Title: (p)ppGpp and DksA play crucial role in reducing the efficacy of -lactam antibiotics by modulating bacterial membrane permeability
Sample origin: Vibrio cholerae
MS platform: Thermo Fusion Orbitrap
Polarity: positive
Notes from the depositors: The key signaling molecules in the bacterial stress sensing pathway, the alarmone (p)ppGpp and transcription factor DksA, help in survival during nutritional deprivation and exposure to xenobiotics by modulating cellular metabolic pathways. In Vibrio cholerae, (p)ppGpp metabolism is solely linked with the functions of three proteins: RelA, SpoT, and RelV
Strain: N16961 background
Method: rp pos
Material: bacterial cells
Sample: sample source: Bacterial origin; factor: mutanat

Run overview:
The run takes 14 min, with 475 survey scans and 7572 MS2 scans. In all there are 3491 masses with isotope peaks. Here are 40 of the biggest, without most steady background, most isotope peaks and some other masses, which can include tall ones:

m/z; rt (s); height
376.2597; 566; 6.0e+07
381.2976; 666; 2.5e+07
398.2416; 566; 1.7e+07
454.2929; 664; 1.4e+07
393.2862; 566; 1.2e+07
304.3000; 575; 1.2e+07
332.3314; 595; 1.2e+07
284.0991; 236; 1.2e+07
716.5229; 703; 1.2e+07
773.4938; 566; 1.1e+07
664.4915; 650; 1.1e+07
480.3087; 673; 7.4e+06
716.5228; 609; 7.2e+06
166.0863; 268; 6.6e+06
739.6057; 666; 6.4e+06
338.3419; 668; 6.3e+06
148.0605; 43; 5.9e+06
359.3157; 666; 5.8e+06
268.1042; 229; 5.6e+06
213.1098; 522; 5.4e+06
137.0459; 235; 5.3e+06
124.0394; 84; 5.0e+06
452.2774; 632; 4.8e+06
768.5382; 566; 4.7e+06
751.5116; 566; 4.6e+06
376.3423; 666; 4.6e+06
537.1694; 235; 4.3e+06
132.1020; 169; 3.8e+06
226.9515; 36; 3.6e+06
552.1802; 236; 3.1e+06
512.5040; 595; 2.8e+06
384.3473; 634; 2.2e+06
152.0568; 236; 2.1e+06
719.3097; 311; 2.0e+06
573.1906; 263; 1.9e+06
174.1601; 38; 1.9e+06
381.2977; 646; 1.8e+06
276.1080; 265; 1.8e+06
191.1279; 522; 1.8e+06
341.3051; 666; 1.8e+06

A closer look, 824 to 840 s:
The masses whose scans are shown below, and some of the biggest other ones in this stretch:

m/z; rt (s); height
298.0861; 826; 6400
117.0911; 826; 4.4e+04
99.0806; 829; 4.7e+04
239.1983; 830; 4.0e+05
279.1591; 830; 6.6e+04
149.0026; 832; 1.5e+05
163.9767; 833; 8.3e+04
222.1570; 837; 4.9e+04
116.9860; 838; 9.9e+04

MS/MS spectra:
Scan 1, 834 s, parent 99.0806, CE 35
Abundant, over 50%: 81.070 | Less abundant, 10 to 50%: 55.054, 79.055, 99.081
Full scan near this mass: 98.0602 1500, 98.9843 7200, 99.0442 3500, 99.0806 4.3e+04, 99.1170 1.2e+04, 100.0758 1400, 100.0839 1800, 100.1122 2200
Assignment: C6H11O+; most likely C6H10O as [M+H]+. No structure assigned. Confidence 0.78.
Assigned peaks:
- m/z 99.081 C6H11O+ (precursor)
- m/z 81.070 C6H9+ (H2O lost)
- m/z 55.054 C4H7+ (C2H4O lost)
Ranked candidates for C6H10O [M+H]+:
- Cyclohexanone, O=C1CCCCC1, p=0.13
- 3-methylcyclopentanone, CC1CCC(=O)C1, p=0.08
- 4-hexen-3-one, CC=CC(=O)CC, p=0.07
- other, p=0.72

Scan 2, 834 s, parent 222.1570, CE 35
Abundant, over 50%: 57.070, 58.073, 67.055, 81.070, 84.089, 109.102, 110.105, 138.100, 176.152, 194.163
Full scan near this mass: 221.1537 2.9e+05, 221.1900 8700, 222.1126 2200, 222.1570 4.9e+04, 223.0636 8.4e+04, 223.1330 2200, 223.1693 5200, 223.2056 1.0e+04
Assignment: Ion formula C14H21O2+; adduct and structure open. The selected precursor is its M+1 isotope peak.

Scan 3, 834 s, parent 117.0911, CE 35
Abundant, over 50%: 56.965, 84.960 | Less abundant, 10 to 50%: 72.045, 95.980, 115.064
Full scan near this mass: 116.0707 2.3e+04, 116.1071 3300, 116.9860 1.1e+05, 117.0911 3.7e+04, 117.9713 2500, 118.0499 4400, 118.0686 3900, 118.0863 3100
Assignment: C6H13O2+; most likely C6H12O2 as [M+H]+. No structure assigned. Much of the strong signal is not assigned to this ion. The spectrum may be mixed.

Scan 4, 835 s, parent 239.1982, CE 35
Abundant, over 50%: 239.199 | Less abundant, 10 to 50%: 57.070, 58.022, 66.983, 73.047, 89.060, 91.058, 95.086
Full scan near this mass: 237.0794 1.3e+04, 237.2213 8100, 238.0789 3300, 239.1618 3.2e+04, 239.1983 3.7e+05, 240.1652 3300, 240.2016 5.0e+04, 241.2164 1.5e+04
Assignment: Reads as siloxane background ion. A better scan would help confirm this. Confidence 0.93.

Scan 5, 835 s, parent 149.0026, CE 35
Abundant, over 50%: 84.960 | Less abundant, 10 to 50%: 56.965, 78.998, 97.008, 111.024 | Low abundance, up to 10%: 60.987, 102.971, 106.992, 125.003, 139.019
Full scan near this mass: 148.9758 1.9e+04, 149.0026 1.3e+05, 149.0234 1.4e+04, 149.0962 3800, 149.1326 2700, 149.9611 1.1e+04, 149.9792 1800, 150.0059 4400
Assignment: Likely calcium adduct ion: CaC5H5N2O+. Confidence 0.70.

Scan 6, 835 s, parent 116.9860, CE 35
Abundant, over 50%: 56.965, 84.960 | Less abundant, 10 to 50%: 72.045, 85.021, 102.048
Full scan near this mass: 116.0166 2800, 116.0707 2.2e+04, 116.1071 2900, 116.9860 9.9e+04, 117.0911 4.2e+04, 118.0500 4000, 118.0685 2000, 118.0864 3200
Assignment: Reads as inorganic or metal-containing ion. A better scan would help confirm this. Confidence 0.78.

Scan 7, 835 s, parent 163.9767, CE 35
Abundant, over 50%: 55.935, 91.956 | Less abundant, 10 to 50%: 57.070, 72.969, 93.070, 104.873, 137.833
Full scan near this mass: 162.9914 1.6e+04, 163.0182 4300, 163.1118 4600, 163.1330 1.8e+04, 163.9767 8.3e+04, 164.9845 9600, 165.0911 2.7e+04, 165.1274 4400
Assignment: Reads as inorganic or metal-containing ion. A better scan would help confirm this. Confidence 0.78.

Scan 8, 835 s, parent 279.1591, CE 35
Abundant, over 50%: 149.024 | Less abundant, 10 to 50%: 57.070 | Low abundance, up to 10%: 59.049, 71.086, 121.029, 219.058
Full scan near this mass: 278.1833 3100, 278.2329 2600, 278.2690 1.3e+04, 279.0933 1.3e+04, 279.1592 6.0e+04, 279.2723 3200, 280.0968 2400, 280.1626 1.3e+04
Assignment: [M+H]+ of C16H22O4; probably Dibutyl phthalate, CCCCOC(=O)c1ccccc1C(=O)OCCCC or a near isomer. Confidence 0.82. Likely class: Benzene and substituted derivatives.
Assigned peaks:
- m/z 149.024 C8H5O3+
- m/z 57.070 C4H9+

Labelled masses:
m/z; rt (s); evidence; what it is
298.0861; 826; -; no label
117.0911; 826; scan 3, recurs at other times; probably C6H12O2 [M+H]+ (the spectrum may be mixed) (perhaps background, or a peak's tail)
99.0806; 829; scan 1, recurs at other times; probably C6H10O [M+H]+ (perhaps background, or a peak's tail)
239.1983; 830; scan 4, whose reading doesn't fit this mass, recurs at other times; no label (perhaps background, or a peak's tail)
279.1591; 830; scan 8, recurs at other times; likely Dibutyl phthalate or an isomer, C16H22O4 [M+H]+, usually a lab contaminant (perhaps background, or a peak's tail)
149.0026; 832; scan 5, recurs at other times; probably a calcium adduct ion (perhaps background, or a peak's tail)
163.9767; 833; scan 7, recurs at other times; probably an inorganic or metal-containing ion (perhaps background, or a peak's tail)
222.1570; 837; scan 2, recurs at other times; perhaps an isotope peak of C14H21O2+ (perhaps background, or a peak's tail)
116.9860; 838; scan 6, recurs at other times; probably an inorganic or metal-containing ion (perhaps background, or a peak's tail)